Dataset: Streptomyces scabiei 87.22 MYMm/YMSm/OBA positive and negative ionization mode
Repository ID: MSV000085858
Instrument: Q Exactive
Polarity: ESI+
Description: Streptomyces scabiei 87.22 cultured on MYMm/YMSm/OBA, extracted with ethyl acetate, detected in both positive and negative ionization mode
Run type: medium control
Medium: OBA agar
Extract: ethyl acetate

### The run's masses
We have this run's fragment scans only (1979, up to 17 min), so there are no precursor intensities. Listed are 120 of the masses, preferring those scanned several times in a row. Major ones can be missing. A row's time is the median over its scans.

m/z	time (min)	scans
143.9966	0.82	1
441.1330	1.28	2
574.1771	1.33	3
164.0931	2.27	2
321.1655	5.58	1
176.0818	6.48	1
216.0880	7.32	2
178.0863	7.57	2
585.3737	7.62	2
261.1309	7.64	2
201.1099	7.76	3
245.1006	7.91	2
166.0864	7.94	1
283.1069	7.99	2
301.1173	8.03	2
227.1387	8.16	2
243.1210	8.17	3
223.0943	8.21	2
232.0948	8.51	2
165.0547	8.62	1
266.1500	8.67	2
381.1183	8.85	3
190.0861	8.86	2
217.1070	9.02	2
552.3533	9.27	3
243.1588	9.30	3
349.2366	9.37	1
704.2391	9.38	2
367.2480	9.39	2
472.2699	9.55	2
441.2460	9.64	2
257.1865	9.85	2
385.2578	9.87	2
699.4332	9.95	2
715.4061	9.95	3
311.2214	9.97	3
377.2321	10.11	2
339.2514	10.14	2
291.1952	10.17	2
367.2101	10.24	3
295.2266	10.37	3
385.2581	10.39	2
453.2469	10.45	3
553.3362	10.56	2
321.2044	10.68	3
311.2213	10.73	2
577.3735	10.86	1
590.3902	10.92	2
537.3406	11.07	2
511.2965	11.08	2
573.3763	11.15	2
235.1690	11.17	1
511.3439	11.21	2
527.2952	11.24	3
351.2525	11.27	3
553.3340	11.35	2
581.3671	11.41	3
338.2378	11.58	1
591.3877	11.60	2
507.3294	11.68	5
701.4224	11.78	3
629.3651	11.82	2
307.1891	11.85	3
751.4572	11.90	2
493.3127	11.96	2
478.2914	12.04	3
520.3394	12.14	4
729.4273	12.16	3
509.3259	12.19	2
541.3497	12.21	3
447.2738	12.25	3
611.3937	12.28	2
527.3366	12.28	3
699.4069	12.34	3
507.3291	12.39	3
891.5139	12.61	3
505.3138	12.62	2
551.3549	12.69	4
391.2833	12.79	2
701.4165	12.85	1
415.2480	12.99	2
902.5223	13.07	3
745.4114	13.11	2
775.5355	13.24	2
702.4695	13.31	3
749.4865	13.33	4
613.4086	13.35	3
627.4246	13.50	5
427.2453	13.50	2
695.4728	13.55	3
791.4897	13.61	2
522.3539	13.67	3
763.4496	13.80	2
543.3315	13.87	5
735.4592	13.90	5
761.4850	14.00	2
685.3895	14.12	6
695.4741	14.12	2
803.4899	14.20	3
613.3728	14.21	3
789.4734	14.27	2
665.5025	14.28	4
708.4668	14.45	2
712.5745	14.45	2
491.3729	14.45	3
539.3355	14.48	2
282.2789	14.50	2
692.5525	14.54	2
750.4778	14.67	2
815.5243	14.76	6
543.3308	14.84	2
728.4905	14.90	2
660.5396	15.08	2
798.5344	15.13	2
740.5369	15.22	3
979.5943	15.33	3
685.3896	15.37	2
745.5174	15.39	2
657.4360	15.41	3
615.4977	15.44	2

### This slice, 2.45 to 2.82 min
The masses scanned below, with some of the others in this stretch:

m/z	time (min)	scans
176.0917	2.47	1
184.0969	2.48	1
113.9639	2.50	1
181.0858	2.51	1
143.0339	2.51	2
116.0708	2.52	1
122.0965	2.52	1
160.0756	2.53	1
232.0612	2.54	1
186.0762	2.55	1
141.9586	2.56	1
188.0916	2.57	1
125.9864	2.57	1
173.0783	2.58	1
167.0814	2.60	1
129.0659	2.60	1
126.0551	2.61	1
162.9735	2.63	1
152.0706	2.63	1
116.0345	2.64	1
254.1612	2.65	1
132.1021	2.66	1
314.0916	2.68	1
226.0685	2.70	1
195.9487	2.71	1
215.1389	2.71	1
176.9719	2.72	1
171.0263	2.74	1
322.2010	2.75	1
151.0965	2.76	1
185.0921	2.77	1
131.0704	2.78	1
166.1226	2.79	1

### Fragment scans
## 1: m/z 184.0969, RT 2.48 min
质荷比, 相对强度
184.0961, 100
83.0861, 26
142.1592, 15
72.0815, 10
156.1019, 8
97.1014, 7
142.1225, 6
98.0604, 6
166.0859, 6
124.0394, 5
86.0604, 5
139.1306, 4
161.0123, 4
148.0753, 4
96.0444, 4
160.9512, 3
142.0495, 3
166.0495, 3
Likely formula C9H13NO3 ([M+H]+, ion C9H14NO3+).
Assigned peaks:
72.0815: C4H10N+ (loss of C5H4O3)
83.0861: C6H11+ (loss of C3H3NO3)
86.0604: C4H8NO+ (loss of C5H6O2)
96.0444: C5H6NO+ (loss of C4H8O2)
97.1014: C7H13+ (loss of C2HNO3)
98.0604: C5H8NO+ (loss of C4H6O2)
124.0394: C6H6NO2+ (loss of C3H8O)
142.0495: C6H8NO3+ (loss of C3H6)
148.0753: C9H10NO+ (loss of 2 H2O)
156.1019: C8H14NO2+ (loss of CO)
166.0859: C9H12NO2+ (loss of H2O)
184.0961: precursor

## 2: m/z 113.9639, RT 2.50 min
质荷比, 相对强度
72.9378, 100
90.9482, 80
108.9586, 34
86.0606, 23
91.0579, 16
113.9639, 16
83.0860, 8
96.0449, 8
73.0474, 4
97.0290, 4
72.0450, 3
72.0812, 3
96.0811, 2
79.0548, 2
Probably not a sample metabolite as such: iron adduct ion, FeC2H4NO+.

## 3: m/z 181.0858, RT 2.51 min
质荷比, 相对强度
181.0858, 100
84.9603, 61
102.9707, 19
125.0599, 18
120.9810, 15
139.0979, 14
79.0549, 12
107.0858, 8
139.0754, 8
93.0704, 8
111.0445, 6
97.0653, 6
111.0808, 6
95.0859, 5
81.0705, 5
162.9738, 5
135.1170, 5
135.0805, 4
Likely formula C10H12O3 ([M+H]+, ion C10H13O3+).

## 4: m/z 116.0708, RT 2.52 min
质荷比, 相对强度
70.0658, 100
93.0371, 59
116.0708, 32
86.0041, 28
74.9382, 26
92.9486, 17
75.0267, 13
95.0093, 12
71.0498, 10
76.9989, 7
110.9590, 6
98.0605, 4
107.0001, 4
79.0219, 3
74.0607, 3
Likely formula C5H9NO2 ([M+H]+, ion C5H10NO2+). Some main peaks are unassigned, so the spectrum may be mixed.

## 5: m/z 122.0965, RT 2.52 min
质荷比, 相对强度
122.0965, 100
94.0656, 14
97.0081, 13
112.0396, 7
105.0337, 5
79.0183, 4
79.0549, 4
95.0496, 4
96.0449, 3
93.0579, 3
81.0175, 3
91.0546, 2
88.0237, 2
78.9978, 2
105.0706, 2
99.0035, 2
Ion formula C8H12N+; adduct and structure open. This ion alone may not settle the call.

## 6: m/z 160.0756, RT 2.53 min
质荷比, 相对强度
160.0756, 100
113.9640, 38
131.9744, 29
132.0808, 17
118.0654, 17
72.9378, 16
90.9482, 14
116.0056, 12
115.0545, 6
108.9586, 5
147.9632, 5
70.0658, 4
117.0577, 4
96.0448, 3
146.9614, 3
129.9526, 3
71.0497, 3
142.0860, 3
Likely formula C10H9NO ([M+H]+, ion C10H10NO+).

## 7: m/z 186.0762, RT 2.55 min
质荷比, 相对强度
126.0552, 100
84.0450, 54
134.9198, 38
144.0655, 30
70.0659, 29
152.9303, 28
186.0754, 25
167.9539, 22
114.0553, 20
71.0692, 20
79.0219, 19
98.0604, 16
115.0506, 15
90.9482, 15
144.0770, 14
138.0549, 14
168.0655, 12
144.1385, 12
Likely formula C8H11NO4 ([M+H]+, ion C8H12NO4+).
Assigned peaks:
70.0659: C4H8N+ (loss of C4H4O4)
84.0450: C4H6NO+ (loss of C4H6O3)
98.0604: C5H8NO+ (loss of C3H4O3)
114.0553: C5H8NO2+ (loss of C3H4O2)
126.0552: C6H8NO2+ (loss of C2H4O2)
138.0549: C7H8NO2+ (loss of CH4O2)
144.0655: C6H10NO3+ (loss of C2H2O)
168.0655: C8H10NO3+ (loss of H2O)
186.0754: precursor

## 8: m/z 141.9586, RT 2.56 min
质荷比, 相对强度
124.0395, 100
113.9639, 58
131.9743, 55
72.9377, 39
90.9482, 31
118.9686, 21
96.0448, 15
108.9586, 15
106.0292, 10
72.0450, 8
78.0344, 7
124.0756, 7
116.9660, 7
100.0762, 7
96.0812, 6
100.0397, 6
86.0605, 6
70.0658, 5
Reads as inorganic or metal-containing ion.

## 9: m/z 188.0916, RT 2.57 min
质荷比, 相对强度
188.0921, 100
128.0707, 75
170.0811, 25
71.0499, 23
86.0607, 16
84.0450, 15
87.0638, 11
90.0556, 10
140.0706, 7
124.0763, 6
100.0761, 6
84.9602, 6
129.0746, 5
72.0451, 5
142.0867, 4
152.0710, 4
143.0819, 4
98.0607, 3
Likely formula C8H13NO4 ([M+H]+, ion C8H14NO4+).
Assigned peaks:
71.0499: C4H7O+ (loss of C4H7NO3)
72.0451: C3H6NO+ (loss of C5H8O3)
84.0450: C4H6NO+ (loss of C4H8O3)
86.0607: C4H8NO+ (loss of C4H6O3)
90.0556: C3H8NO2+ (loss of C5H6O2)
98.0607: C5H8NO+ (loss of C3H6O3)
100.0761: C5H10NO+ (loss of C3H4O3)
124.0763: C7H10NO+ (loss of CH2O2 + H2O)
128.0707: C6H10NO2+ (loss of C2H4O2)
140.0706: C7H10NO2+ (loss of CH4O2)
142.0867: C7H12NO2+ (loss of CH2O2)
152.0710: C8H10NO2+ (loss of 2 H2O)
170.0811: C8H12NO3+ (loss of H2O)
188.0921: precursor

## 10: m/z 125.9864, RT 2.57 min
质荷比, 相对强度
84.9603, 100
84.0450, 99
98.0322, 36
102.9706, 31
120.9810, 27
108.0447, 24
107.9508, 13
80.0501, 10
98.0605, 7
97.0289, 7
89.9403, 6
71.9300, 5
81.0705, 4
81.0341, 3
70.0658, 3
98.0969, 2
Probably not a sample metabolite as such: calcium adduct ion, CaC3H4NO2+.

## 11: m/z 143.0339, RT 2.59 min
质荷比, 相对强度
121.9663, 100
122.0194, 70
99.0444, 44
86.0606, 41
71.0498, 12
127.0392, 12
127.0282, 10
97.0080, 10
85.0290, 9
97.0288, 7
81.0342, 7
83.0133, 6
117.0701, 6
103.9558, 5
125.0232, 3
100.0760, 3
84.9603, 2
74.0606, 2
Ion formula C6H7O4+; adduct and structure open. Some main peaks are unassigned, so the spectrum may be mixed.

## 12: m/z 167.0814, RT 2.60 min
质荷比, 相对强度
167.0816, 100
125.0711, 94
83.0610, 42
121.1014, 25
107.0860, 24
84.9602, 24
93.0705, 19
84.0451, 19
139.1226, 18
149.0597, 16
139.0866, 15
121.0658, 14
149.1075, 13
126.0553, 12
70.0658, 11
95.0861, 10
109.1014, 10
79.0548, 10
Ion formula C8H11N2O2+; adduct and structure open.
Assigned peaks:
70.0658: C4H8N+ (loss of C4H3NO2)
79.0548: C6H7+ (loss of C2H4N2O2)
83.0610: C4H7N2+ (loss of C4H4O2)
84.0451: C4H6NO+ (loss of C4H5NO)
93.0705: C7H9+ (loss of CH2N2O2)
95.0861: C7H11+ (loss of CN2O2)
125.0711: C6H9N2O+ (loss of C2H2O)
126.0553: C6H8NO2+ (loss of C2H3N)
139.0866: C7H11N2O+ (loss of CO)
167.0816: precursor

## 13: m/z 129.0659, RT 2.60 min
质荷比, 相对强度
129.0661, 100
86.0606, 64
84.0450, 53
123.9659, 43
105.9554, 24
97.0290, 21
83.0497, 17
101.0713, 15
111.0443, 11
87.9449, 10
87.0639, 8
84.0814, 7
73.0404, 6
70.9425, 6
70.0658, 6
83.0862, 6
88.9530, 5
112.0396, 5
Ion formula C5H9N2O2+; adduct and structure open. A better scan would help confirm this.

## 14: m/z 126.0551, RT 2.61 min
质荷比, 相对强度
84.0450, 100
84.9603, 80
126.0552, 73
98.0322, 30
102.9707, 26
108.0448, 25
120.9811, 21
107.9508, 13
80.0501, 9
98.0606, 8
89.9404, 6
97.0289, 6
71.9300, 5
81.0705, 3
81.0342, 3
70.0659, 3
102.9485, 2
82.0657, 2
Likely formula C6H7NO2 ([M+H]+, ion C6H8NO2+).

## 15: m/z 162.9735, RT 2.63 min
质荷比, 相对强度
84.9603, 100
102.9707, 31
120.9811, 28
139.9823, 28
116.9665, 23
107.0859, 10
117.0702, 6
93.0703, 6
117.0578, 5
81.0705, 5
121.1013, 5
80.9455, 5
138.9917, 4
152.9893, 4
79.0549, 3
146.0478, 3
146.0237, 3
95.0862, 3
Probably not a sample metabolite as such: calcium adduct ion, CaC3H7O3S+.

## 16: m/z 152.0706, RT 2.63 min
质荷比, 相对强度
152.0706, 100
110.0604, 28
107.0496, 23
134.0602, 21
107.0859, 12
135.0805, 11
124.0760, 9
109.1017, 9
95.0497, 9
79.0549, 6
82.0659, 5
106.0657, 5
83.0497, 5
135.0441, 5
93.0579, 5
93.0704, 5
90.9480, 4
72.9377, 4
Ion formula C8H10NO2+; adduct and structure open.
Assigned peaks:
79.0549: C6H7+ (loss of C2H3NO2)
82.0659: C5H8N+ (loss of C3H2O2)
83.0497: C5H7O+ (loss of C3H3NO)
93.0579: C6H7N+•
93.0704: C7H9+ (loss of CHNO2)
95.0497: C6H7O+ (loss of C2H3NO)
106.0657: C7H8N+ (loss of CH2O2)
107.0496: C7H7O+ (loss of CH3NO)
110.0604: C6H8NO+ (loss of C2H2O)
124.0760: C7H10NO+ (loss of CO)
134.0602: C8H8NO+ (loss of H2O)
135.0441: C8H7O2+ (loss of NH3)
152.0706: precursor

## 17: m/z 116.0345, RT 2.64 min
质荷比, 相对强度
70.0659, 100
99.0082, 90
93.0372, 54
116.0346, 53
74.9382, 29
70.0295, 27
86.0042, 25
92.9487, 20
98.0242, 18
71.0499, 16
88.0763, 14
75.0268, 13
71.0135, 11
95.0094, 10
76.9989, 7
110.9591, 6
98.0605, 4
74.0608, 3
Tentative composition C4H6NO3+. The call may need more than this one scan. Some main peaks are unassigned, so the spectrum may be mixed.

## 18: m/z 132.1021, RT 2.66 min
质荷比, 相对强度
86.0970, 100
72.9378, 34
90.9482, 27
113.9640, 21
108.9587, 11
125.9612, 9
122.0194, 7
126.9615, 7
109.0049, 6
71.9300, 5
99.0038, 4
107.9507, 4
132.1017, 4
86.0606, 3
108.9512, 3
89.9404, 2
Likely formula C6H13NO2 ([M+H]+, ion C6H14NO2+).
Candidates for C6H13NO2 [M+H]+, with the chance of each:
Leucine, CC(C)CC(N)C(=O)O (0.34)
Isoleucine, CCC(C)C(N)C(=O)O (0.06)
none of these (0.60)
Assigned peaks:
86.0970: C5H12N+ (loss of CH2O2)
132.1017: precursor

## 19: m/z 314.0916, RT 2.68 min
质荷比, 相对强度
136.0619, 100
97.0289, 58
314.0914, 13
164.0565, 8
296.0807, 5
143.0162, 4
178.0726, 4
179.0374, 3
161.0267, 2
Putatively 5'-Deoxy-5'-(methylsulfinyl)adenosine (C11H15N5O4S, [M+H]+): CS(=O)CC1OC(n2cnc3c(N)ncnc32)C(O)C1O.
Assigned peaks:
97.0289: C5H5O2+
136.0619: C5H6N5+ protonated adenine
143.0162: C6H7O2S+ (loss of C5H9N5O2)
164.0565: C6H6N5O+ (loss of C5H10O3S)
178.0726: C7H8N5O+ (loss of C4H8O3S)
314.0914: precursor

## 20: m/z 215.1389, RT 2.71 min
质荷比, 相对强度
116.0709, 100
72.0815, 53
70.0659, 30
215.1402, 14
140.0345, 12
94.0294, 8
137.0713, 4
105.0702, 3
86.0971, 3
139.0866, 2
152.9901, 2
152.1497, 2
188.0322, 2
[M+H]+ of C10H18N2O3; a weak lead is Valylproline, CC(C)C(N)C(=O)N1CCCC1C(=O)O or something close to it. Class: Carboxylic acids and derivatives.
Assigned peaks:
70.0659: C4H8N+ (loss of C6H11NO3)
72.0815: C4H10N+ (loss of C6H9NO3)
94.0294: C5H4NO+
116.0709: C5H10NO2+ (loss of C5H9NO)
215.1402: precursor

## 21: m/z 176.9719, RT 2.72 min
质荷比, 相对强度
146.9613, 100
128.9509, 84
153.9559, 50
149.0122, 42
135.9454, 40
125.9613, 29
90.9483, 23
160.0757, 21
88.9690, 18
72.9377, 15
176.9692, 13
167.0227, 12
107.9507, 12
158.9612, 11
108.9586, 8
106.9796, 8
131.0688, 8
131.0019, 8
Probably not a sample metabolite as such: iron adduct ion, FeC4H6N2ONa+.

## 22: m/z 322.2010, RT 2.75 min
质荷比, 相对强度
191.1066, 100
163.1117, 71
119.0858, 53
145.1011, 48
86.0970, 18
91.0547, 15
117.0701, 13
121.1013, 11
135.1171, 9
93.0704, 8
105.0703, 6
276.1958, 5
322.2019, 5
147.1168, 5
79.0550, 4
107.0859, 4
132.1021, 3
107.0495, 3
Neutral formula C18H27NO4 ([M+H]+); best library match CFA-L-isoleucine, SMILES CCC1C=C(C(=O)NC(C(=O)O)C(C)CC)C2CCC(=O)C2C1. Ambiguous: CCC1CC2C(=O)CCC2C(C(=O)N=C(C(=O)O)C(C)CC)C1 fits too.
Assigned peaks:
79.0550: C6H7+
86.0970: C5H12N+
91.0547: C7H7+
93.0704: C7H9+
105.0703: C8H9+
107.0495: C7H7O+
107.0859: C8H11+
117.0701: C9H9+
119.0858: C9H11+
121.1013: C9H13+
132.1021: C6H14NO2+ (loss of C12H14O2)
135.1171: C10H15+ (loss of C8H13NO4)
145.1011: C11H13+ (loss of C7H15NO4)
147.1168: C11H15+ (loss of C7H13NO4)
163.1117: C11H15O+ (loss of C7H13NO3)
191.1066: C12H15O2+ (loss of C6H13NO2)
276.1958: C17H26NO2+ (loss of CH2O2)
322.2019: precursor

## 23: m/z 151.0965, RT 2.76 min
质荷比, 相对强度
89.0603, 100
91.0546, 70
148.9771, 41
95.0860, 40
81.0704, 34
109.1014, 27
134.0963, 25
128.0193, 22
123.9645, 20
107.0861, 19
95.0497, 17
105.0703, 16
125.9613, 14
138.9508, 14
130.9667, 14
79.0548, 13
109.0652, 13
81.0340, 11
Fragments with one fitting formula: 89.0603 C4H9O2+.

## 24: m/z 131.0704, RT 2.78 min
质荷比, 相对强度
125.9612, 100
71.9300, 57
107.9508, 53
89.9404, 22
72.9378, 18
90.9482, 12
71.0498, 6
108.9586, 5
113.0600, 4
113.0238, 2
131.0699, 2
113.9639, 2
Reads as inorganic or metal-containing ion.

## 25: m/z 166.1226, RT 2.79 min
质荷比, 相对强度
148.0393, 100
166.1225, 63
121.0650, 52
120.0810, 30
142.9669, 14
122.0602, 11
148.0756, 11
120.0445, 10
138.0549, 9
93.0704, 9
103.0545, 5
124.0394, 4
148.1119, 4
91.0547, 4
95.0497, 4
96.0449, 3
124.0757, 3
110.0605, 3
Ion formula C10H16NO+; adduct and structure open.

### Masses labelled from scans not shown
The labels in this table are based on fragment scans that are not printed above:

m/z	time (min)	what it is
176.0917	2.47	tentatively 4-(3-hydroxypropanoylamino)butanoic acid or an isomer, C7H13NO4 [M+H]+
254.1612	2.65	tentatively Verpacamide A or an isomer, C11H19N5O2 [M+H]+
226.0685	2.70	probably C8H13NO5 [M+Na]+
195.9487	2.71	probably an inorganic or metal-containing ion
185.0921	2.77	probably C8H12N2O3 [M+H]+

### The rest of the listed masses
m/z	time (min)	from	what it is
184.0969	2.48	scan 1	probably C9H13NO3 [M+H]+
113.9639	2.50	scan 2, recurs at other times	probably an iron adduct ion (perhaps background, or a peak's tail)
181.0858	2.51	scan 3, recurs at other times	probably C10H12O3 [M+H]+ (perhaps background, or a peak's tail)
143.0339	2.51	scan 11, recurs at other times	probably C6H7O4+ (the spectrum may be mixed) (perhaps background, or a peak's tail)
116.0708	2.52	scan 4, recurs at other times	probably C5H9NO2 [M+H]+ (the spectrum may be mixed) (perhaps background, or a peak's tail)
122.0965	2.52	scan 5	probably C8H12N+
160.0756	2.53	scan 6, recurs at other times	probably C10H9NO [M+H]+ (perhaps background, or a peak's tail)
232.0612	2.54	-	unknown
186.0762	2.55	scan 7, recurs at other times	probably C8H11NO4 [M+H]+ (perhaps background, or a peak's tail)
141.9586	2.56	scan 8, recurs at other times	probably an inorganic or metal-containing ion (perhaps background, or a peak's tail)
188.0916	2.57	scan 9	probably C8H13NO4 [M+H]+
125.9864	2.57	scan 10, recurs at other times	probably a calcium adduct ion (perhaps background, or a peak's tail)
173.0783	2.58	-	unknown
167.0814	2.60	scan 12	C8H11N2O2+
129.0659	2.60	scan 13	probably C5H9N2O2+
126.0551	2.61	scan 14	probably C6H7NO2 [M+H]+
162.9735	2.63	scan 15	probably a calcium adduct ion
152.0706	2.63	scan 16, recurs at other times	C8H10NO2+ (perhaps background, or a peak's tail)
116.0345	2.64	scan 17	tentatively C4H6NO3+ (the spectrum may be mixed)
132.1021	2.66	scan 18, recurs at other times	probably C6H13NO2 [M+H]+ (perhaps background, or a peak's tail)
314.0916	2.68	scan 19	putatively 5'-Deoxy-5'-(methylsulfinyl)adenosine, C11H15N5O4S [M+H]+
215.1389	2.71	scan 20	tentatively Valylproline or an isomer, C10H18N2O3 [M+H]+
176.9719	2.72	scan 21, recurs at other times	probably an iron adduct ion (perhaps background, or a peak's tail)
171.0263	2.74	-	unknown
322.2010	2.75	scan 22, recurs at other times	putatively CFA-L-isoleucine or an isomer, C18H27NO4 [M+H]+ (perhaps background, or a peak's tail)
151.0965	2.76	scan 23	unknown
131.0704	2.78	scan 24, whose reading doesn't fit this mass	unknown
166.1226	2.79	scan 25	probably C10H16NO+